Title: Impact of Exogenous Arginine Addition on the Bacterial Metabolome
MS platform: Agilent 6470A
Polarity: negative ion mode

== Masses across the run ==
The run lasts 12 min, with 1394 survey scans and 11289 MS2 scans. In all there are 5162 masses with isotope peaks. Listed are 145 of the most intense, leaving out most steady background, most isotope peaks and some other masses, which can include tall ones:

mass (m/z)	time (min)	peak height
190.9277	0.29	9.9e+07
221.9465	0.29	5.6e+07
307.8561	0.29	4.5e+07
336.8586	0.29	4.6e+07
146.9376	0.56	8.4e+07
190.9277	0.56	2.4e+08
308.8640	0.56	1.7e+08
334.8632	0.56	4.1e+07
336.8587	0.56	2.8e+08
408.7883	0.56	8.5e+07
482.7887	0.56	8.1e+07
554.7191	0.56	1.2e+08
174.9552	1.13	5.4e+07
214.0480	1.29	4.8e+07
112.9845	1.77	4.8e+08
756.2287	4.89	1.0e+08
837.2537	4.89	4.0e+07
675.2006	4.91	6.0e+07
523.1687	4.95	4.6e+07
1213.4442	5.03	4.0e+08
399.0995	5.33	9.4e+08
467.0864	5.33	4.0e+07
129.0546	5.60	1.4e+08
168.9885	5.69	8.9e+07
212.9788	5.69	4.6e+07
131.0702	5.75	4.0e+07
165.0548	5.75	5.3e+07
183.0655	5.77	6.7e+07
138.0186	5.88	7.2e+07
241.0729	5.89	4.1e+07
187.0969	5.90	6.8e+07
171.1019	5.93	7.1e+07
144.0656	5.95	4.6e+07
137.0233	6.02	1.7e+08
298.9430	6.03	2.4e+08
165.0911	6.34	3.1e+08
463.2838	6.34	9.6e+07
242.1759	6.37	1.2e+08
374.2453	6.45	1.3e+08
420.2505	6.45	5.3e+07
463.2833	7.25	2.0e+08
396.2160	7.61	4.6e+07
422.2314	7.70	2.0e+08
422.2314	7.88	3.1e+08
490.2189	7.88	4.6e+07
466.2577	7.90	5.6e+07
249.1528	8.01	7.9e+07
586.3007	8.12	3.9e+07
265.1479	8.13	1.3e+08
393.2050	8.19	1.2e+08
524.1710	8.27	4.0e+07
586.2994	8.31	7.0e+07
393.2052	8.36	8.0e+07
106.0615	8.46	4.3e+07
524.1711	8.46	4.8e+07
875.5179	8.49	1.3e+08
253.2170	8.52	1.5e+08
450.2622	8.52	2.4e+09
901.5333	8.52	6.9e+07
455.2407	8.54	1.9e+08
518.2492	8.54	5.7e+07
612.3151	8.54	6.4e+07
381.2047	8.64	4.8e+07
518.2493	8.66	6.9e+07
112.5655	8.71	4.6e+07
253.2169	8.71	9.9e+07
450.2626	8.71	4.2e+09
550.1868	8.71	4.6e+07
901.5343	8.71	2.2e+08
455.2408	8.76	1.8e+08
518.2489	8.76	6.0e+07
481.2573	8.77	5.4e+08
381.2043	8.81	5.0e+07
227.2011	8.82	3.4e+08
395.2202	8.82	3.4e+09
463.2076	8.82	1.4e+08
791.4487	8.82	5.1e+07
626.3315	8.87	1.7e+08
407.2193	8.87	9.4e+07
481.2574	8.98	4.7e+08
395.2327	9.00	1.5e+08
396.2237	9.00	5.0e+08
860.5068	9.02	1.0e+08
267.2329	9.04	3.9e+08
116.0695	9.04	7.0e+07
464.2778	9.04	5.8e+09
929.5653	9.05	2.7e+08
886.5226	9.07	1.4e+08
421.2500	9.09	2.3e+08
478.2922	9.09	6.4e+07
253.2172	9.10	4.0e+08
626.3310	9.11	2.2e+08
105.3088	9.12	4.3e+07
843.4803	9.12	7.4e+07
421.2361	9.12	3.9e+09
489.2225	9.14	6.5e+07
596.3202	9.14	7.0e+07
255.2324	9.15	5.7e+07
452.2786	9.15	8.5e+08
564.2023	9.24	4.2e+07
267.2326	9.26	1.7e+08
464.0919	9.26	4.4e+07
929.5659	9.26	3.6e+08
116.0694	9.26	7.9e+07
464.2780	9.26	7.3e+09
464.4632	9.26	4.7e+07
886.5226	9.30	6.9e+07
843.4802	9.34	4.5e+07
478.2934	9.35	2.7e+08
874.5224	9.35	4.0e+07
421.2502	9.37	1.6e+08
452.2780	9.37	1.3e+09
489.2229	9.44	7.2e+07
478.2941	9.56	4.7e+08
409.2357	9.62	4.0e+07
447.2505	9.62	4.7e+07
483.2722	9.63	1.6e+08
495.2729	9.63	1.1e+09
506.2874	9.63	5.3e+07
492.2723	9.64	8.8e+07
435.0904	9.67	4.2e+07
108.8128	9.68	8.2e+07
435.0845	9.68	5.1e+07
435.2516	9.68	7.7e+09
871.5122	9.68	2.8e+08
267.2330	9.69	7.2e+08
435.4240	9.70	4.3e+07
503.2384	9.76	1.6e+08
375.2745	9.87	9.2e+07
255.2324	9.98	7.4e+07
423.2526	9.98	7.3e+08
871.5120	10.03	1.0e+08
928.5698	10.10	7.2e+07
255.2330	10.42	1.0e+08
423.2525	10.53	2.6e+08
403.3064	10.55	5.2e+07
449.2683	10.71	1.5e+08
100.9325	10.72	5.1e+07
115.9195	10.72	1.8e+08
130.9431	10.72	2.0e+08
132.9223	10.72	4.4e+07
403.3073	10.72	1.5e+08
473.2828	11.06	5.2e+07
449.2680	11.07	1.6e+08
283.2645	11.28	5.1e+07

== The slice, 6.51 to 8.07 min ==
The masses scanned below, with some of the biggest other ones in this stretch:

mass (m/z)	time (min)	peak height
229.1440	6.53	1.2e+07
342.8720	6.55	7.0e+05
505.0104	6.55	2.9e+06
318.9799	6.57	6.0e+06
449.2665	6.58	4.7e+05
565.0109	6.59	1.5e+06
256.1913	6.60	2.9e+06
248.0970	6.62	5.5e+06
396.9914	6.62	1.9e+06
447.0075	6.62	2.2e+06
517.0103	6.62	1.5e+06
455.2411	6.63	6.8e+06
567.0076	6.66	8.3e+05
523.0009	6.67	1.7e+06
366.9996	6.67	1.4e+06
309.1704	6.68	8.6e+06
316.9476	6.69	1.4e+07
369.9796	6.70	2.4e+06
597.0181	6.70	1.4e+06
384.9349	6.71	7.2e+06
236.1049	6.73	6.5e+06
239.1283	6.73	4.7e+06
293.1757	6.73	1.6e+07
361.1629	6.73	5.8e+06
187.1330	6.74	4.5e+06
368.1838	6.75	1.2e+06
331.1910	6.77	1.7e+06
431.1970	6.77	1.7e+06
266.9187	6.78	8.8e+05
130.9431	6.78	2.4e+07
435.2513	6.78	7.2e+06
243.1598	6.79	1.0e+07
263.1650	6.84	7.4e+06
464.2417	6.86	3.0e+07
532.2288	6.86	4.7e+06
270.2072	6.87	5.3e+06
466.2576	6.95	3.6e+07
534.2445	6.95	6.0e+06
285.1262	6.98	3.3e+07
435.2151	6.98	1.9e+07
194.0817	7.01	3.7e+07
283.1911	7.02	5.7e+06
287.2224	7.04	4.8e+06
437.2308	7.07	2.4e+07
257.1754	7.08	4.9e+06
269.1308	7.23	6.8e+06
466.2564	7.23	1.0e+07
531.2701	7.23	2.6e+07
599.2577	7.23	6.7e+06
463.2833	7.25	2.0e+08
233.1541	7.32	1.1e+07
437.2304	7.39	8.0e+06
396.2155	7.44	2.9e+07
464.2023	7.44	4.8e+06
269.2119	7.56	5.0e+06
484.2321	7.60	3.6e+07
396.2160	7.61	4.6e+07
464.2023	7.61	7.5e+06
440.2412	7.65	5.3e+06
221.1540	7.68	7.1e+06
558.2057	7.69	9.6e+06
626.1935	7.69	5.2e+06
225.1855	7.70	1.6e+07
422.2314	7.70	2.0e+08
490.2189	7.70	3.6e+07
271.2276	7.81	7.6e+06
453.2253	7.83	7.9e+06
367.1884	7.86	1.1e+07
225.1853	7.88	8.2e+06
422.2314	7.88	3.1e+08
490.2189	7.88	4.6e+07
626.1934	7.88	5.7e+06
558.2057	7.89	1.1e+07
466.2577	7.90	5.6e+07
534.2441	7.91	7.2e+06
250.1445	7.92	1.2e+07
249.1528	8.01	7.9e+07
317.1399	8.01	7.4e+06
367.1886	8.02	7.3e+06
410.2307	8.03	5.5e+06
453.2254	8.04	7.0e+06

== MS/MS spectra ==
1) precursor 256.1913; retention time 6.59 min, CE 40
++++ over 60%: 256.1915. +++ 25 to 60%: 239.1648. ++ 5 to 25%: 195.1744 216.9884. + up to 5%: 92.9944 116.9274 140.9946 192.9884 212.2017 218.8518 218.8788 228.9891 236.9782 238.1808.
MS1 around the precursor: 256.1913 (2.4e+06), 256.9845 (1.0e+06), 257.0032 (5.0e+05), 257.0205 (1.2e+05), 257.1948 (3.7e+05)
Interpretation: Ion C14H26NO3-, likely [M-H]- of C14H27NO3; structure open. Likely class: Fatty Acyls.
Fragment ions: 256.1915: C14H26NO3- (precursor); 239.1648: C14H23O3- (loss of NH3); 238.1808: C14H24NO2- (loss of H2O); 212.2017: C13H26NO- (loss of CO2); 195.1744: C13H23O- (loss of CH3NO2)
Possible structures for C14H27NO3 [M-H]- (probability): 14-amino-14-oxotetradecanoic acid, NC(=O)CCCCCCCCCCCCC(=O)O (in silico): 0.20; none of these: 0.80

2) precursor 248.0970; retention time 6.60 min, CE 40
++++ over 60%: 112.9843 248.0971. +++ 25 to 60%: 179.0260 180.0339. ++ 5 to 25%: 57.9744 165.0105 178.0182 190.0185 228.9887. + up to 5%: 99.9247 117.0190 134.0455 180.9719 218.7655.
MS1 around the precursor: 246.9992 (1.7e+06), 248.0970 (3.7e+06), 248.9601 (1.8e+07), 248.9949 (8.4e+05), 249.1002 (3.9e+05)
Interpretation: Ion C11H14N5S-, likely [M-H]- of C11H15N5S; structure open. Likely class: Imidazopyrimidines.
Fragment ions: 248.0971: C11H14N5S- (precursor); 190.0185: C7H4N5S- (loss of C4H10); 180.0339: C6H6N5S- (loss of C5H8); 179.0260: C6H5N5S-•; 178.0182: C6H4N5S- (loss of C5H10); 165.0105: C5H3N5S-•; 134.0455: C5H4N5-; 57.9744: CNS-
Possible structures for C11H15N5S [M-H]- (probability): N-(3-methylbut-2-enyl)-2-methylsulfanyl-7H-purin-6-amine, CSc1nc(NCC=C(C)C)c2[nH]cnc2n1: 0.43; N-(3-methylbut-2-enyl)-8-methylsulfanyl-7H-purin-6-amine, CSc1nc2ncnc(NCC=C(C)C)c2[nH]1: 0.09; none of these: 0.48

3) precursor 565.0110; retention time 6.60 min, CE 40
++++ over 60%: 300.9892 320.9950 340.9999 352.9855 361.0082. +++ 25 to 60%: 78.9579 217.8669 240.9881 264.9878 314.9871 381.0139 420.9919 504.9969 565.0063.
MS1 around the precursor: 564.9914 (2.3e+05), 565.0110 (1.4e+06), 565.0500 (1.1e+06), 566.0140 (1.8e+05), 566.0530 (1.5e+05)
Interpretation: Tentative formulas, best first: C14H19N2O18P2-, score 0.09.

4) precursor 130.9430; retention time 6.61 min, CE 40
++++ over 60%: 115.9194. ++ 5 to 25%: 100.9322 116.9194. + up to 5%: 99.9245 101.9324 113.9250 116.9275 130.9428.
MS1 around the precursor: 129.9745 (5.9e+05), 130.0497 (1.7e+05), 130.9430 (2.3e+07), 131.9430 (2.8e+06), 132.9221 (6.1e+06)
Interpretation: Reads as inorganic or metal-containing ion.

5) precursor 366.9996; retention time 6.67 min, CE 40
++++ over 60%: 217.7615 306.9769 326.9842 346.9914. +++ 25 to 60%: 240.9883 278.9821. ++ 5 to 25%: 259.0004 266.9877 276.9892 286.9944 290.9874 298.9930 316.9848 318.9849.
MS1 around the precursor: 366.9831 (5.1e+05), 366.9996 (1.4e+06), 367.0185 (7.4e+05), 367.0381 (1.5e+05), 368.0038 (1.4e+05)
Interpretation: Neutral losses: HF to 346.9914, C2H4O2 to 306.9769.

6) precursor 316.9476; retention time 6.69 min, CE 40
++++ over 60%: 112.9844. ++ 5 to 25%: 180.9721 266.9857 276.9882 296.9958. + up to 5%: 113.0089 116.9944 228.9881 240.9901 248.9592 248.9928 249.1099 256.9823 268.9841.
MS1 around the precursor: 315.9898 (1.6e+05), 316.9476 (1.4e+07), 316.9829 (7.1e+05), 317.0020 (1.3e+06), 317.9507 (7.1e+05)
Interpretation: Probably not a sample metabolite as such: salt cluster ion, C5HO6F6Na2-.

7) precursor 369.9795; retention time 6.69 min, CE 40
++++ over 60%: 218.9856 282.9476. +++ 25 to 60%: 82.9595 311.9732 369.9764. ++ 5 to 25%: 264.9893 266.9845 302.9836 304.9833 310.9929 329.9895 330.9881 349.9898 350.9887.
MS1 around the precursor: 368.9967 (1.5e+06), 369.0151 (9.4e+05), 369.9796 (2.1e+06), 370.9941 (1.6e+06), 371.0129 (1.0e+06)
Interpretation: Tentative formulas, best first: C14H9ClNO7S-, score 0.14.

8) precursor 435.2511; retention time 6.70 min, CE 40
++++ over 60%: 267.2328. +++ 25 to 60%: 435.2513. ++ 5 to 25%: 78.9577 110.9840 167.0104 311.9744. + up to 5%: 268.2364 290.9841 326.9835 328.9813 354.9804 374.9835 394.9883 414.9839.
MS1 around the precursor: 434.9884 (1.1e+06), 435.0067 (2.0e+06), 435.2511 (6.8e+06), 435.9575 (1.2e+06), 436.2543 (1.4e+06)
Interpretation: Ion C21H40O7P-, likely [M-H]- of C21H41O7P; structure open. Likely class: Glycerophospholipids. This scan alone may not settle the call.
Fragment ions: 435.2513: C21H40O7P- (precursor); 267.2328: C17H31O2-; 167.0104: C4H8O5P-; 110.9840: CH4O4P-; 78.9577: O3P-
Possible structures for C21H41O7P [M-H]- (probability): CCCCCCCC=CCCCCCCCC(=O)OCC(O)COP(=O)(O)OC (in silico): 0.10; none of these: 0.90

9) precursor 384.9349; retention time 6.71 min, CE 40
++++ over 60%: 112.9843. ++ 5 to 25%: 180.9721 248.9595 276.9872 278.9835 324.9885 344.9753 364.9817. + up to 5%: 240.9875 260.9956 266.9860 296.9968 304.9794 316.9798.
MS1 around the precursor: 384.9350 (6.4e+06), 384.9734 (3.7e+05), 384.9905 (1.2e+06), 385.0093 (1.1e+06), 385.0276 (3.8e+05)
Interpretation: Probably not a sample metabolite as such: salt cluster ion, C6O6F9Na2-.

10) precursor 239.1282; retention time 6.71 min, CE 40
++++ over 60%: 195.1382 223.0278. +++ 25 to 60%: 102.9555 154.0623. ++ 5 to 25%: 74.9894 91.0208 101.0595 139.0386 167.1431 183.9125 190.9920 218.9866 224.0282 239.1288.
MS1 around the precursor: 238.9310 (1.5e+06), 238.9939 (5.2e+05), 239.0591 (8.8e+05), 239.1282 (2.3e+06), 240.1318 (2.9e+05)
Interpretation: Ion C13H19O4-, likely [M-H]- of C13H20O4; structure open.
Fragment ions: 239.1288: C13H19O4- (precursor); 195.1382: C12H19O2- (loss of CO2); 167.1431: C11H19O- (loss of C2O3); 154.0623: C8H10O3-•; 139.0386: C7H7O3-; 101.0595: C5H9O2-
Possible structures for C13H20O4 [M-H]- (probability): CC(C)CC(=O)C1=C(O)C(CC(C)C)OC1=O: 0.19; none of these: 0.81

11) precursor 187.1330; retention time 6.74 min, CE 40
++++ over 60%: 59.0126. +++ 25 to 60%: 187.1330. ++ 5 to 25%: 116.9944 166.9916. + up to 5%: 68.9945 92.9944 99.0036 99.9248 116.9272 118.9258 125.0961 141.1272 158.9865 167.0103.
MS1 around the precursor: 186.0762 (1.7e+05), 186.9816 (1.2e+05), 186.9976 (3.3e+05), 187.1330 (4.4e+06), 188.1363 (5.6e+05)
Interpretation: Ion C10H19O3-, likely [M-H]- of C10H20O3; structure open.
Fragment ions: 187.1330: C10H19O3- (precursor); 59.0126: C2H3O2-
Possible structures for C10H20O3 [M-H]- (probability): 3-Hydroxydecanoic acid, CCCCCCCC(O)CC(=O)O: 0.28; none of these: 0.72

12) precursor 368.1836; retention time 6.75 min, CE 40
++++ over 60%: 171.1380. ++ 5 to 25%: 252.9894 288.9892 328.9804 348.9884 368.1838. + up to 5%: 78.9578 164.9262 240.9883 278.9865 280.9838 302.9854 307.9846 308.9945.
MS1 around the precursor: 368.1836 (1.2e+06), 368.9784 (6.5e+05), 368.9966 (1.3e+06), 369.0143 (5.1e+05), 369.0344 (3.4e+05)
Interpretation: Tentatively the lipid LPE 10:0 (C15H32NO7P, [M-H]-).
Fragment ions: 368.1838: C15H31NO7P- (precursor); 171.1380: C10H19O2-

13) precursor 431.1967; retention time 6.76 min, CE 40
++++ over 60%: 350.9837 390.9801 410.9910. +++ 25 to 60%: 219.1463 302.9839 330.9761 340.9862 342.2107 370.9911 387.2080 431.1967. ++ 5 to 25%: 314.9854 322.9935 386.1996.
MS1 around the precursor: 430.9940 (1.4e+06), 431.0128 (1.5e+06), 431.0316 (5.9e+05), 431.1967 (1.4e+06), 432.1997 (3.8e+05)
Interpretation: Ion formula C18H37ClO7P-; adduct and structure open. This ion alone may not settle the call. Some main peaks are unassigned, so the spectrum may be mixed. The spectrum may be mixed.

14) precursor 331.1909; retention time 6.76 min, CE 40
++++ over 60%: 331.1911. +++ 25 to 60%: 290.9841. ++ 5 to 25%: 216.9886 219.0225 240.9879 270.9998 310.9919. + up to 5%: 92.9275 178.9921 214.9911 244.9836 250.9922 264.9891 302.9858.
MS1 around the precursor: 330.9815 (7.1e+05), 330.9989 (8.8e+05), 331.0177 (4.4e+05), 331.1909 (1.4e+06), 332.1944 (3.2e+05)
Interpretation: Ion formula probably C20H27O4-. The spectrum may be mixed.

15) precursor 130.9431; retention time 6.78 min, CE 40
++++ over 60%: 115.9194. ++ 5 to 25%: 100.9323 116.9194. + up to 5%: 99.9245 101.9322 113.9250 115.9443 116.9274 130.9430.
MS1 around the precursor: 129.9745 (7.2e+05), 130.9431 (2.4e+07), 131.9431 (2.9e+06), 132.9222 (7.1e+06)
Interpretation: Reads as inorganic or metal-containing ion.

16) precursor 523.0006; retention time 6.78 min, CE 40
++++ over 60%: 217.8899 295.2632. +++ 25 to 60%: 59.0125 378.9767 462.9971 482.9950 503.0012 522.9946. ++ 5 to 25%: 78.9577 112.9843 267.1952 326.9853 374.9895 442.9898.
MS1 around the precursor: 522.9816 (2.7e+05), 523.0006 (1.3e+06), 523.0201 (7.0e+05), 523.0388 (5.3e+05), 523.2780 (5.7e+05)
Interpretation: No confident match or formula. The spectrum may be mixed.

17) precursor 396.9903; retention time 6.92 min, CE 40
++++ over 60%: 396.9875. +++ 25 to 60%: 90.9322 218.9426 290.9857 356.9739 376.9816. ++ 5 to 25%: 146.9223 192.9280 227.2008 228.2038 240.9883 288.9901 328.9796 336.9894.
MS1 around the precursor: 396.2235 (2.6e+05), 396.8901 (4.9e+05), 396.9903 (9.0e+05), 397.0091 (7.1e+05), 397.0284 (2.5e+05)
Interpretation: Reads as inorganic or metal-containing ion. This scan alone may not settle the call. The spectrum may be mixed.

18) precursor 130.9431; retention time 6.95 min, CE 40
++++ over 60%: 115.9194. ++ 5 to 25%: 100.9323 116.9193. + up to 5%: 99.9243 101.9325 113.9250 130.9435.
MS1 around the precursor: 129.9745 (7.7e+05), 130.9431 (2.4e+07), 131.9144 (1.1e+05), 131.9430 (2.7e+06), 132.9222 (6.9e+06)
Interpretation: Reads as inorganic or metal-containing ion.

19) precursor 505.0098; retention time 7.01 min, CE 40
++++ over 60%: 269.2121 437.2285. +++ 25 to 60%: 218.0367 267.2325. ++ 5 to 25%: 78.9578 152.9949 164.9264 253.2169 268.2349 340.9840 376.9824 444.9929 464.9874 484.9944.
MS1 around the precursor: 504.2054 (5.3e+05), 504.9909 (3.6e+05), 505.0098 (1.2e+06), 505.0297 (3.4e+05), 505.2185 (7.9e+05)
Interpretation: No confident match or formula. The spectrum may be mixed.

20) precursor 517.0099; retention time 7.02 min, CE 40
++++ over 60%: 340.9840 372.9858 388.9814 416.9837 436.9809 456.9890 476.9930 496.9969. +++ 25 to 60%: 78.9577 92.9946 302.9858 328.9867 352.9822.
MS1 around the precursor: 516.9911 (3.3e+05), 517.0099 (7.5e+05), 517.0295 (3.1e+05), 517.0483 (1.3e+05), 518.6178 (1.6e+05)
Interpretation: Reads as inorganic or metal-containing ion. The spectrum may be mixed.

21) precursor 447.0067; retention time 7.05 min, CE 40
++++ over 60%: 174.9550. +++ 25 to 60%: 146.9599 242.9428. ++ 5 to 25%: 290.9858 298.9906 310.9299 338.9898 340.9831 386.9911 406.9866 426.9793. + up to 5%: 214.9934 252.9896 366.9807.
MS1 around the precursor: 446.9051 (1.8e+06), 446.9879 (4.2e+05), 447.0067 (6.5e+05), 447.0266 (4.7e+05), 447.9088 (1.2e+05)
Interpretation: Reads as inorganic or metal-containing ion. The spectrum may be mixed.

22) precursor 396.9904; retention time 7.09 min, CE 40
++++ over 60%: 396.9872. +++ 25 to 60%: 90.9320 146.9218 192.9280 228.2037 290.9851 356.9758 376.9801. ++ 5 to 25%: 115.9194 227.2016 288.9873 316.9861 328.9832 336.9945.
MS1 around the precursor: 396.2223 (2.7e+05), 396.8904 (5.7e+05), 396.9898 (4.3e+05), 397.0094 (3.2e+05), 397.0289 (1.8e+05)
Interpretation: Reads as inorganic or metal-containing ion. The spectrum may be mixed.

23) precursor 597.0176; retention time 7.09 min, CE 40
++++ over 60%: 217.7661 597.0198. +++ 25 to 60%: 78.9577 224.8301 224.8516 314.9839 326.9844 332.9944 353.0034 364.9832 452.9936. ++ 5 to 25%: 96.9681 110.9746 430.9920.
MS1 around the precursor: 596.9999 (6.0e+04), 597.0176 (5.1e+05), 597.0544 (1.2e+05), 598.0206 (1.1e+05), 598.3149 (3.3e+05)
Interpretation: Reads as inorganic or metal-containing ion.

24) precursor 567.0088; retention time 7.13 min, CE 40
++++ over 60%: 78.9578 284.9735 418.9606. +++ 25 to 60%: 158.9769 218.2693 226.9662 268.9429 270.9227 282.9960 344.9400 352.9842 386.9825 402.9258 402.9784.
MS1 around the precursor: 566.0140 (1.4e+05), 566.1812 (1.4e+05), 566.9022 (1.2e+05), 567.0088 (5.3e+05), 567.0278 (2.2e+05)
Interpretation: Reads as inorganic or metal-containing ion.

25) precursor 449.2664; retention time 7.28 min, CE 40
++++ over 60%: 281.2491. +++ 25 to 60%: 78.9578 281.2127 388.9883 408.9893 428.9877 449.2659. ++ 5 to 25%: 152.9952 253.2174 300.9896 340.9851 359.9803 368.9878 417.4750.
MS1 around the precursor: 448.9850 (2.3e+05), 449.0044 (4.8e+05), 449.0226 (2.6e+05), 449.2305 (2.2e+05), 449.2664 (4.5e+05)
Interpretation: Ion C22H42O7P-, likely [M-H]- of C22H43O7P; structure open. The spectrum may be mixed.

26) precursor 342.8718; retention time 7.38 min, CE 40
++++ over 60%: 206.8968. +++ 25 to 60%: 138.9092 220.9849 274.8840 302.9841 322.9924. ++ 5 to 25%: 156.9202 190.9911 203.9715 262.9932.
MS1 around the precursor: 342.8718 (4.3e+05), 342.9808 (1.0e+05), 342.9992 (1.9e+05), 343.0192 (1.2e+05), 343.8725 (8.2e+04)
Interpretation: Reads as inorganic or metal-containing ion. The spectrum may be mixed.

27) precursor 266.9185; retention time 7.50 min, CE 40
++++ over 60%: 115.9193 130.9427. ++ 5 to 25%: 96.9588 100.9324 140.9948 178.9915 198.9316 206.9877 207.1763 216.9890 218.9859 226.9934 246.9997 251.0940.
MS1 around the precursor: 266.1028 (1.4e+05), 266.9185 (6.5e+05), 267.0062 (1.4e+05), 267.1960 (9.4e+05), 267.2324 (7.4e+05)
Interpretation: Reads as metal adduct ion. The spectrum may be mixed.

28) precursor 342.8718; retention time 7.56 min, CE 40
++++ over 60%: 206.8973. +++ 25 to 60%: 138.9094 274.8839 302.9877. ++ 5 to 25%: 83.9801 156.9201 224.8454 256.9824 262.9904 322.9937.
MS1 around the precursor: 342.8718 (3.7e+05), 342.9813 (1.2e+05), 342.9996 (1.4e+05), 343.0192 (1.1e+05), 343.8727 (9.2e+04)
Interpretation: Reads as inorganic or metal-containing ion. The spectrum may be mixed.

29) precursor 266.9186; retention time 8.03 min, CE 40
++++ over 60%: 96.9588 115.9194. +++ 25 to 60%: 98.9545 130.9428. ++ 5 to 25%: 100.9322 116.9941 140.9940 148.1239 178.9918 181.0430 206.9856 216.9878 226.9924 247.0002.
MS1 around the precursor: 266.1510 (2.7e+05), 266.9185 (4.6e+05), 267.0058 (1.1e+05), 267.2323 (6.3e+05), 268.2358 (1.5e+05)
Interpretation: Reads as inorganic or metal-containing ion. The spectrum may be mixed.

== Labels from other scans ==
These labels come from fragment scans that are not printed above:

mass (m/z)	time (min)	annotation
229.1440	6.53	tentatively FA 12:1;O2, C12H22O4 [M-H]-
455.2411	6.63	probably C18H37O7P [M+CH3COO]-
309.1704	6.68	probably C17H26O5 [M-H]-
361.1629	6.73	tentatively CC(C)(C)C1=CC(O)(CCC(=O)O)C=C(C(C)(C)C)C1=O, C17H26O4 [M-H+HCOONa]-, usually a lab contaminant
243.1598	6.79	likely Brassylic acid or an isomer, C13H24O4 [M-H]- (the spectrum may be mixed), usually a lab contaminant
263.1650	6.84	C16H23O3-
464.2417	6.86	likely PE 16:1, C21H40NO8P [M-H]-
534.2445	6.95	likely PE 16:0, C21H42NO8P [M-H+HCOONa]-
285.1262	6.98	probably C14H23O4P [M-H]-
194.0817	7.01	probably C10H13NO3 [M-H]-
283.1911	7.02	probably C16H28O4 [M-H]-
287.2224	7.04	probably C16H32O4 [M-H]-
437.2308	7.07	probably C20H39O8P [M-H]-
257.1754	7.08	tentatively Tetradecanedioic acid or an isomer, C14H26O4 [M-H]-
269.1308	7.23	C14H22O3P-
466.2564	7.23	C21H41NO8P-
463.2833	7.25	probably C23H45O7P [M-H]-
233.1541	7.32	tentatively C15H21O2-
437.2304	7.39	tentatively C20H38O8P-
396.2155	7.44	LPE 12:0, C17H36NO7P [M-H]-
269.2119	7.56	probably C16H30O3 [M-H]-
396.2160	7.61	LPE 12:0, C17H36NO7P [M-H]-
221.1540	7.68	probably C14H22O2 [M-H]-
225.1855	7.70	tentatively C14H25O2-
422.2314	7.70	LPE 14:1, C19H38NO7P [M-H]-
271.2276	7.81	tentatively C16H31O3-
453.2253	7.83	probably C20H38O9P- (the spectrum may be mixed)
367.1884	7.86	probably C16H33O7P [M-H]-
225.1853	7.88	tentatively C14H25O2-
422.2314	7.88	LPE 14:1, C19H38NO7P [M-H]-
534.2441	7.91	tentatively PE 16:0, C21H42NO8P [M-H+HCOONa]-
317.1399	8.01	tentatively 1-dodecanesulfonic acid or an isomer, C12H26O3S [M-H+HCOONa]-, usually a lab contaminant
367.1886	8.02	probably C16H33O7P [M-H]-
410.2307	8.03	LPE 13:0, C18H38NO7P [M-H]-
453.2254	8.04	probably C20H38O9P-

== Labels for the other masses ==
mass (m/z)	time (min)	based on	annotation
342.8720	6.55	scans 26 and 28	probably an inorganic or metal-containing ion
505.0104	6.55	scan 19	unknown
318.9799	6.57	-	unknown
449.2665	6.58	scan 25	probably C22H43O7P [M-H]- (the spectrum may be mixed)
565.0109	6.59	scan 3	unknown
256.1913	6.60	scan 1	probably C14H27NO3 [M-H]-
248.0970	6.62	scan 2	probably C11H15N5S [M-H]-
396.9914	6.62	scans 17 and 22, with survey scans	probably an isotope peak of 394.9944
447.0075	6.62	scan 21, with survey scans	probably an isotope peak of 445.0106
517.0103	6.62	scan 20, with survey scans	probably an isotope peak of 515.0139
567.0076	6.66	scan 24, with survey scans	probably an isotope peak of 565.0109
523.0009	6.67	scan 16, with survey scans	probably an isotope peak of 521.0045
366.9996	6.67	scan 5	unknown
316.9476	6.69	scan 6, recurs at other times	probably a salt cluster ion (perhaps background, or a peak's tail)
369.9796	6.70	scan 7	unknown
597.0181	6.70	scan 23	probably an inorganic or metal-containing ion
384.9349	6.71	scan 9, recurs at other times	probably a salt cluster ion (perhaps background, or a peak's tail)
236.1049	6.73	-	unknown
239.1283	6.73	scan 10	probably C13H20O4 [M-H]-
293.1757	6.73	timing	probably [M-H]- of the molecule that gives 361.1629 (tentatively CC(C)(C)C1=CC(O)(CCC(=O)O)C=C(C(C)(C)C)C1=O), usually a lab contaminant
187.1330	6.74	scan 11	probably C10H20O3 [M-H]-
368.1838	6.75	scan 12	tentatively LPE 10:0, C15H32NO7P [M-H]-
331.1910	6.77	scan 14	tentatively C20H27O4- (the spectrum may be mixed)
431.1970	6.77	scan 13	probably C18H37ClO7P- (the spectrum may be mixed)
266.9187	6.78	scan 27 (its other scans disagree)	probably a metal adduct ion
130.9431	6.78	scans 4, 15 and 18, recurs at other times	probably an inorganic or metal-containing ion (perhaps background, or a peak's tail)
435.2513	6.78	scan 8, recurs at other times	probably C21H41O7P [M-H]- (perhaps background, or a peak's tail)
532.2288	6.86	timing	probably [M-H+HCOONa]- of the molecule that gives 464.2417 (likely PE 16:1)
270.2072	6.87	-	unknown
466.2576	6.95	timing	probably [M-H]- of the molecule that gives 534.2445 (likely PE 16:0)
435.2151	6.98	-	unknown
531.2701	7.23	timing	probably [M-H+HCOONa]- of the molecule that gives 463.2833 (C23H45O7P)
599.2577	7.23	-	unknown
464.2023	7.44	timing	probably [M-H+HCOONa]- of the molecule that gives 396.2155 (LPE 12:0)
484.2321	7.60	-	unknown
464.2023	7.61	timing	probably [M-H+HCOONa]- of the molecule that gives 396.2160 (LPE 12:0)
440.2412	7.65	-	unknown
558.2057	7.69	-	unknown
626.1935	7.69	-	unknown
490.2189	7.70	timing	probably [M-H+HCOONa]- of the molecule that gives 422.2314 (LPE 14:1)
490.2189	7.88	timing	probably [M-H+HCOONa]- of the molecule that gives 422.2314 (LPE 14:1)
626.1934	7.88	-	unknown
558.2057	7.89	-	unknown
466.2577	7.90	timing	probably [M-H]- of the molecule that gives 534.2441 (tentatively PE 16:0)
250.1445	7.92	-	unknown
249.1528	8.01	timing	probably [M-H]- of the molecule that gives 317.1399 (tentatively 1-dodecanesulfonic acid or an isomer), usually a lab contaminant

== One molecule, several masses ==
- At 6.73 min, 2 masses probably come from one molecule, tentatively CC(C)(C)C1=CC(O)(CCC(=O)O)C=C(C(C)(C)C)C1=O (C17H26O4), usually a lab contaminant: 361.1629 [M-H+HCOONa]- and 293.1757 [M-H]-.
- At 6.86 min, 2 masses probably come from one molecule, likely PE 16:1 (C21H40NO8P): 464.2417 [M-H]- and 532.2288 [M-H+HCOONa]-.
- At 6.95 min, 2 masses probably come from one molecule, likely PE 16:0 (C21H42NO8P): 534.2445 [M-H+HCOONa]- and 466.2576 [M-H]-.
- At 7.25 min, 2 masses probably come from one molecule, C23H45O7P: 463.2833 [M-H]- and 531.2701 [M-H+HCOONa]-.
- At 7.44 min, 2 masses probably come from one molecule, LPE 12:0 (C17H36NO7P): 396.2155 [M-H]- and 464.2023 [M-H+HCOONa]-.
- At 7.61 min, 2 masses probably come from one molecule, LPE 12:0 (C17H36NO7P): 396.2160 [M-H]- and 464.2023 [M-H+HCOONa]-.
- At 7.70 min, 2 masses probably come from one molecule, LPE 14:1 (C19H38NO7P): 422.2314 [M-H]- and 490.2189 [M-H+HCOONa]-.
- At 7.88 min, 2 masses probably come from one molecule, LPE 14:1 (C19H38NO7P): 422.2314 [M-H]- and 490.2189 [M-H+HCOONa]-.
- At 7.91 min, 2 masses probably come from one molecule, tentatively PE 16:0 (C21H42NO8P): 534.2441 [M-H+HCOONa]- and 466.2577 [M-H]-.
- At 8.01 min, 2 masses probably come from one molecule, tentatively 1-dodecanesulfonic acid or an isomer (C12H26O3S), usually a lab contaminant: 317.1399 [M-H+HCOONa]- and 249.1528 [M-H]-.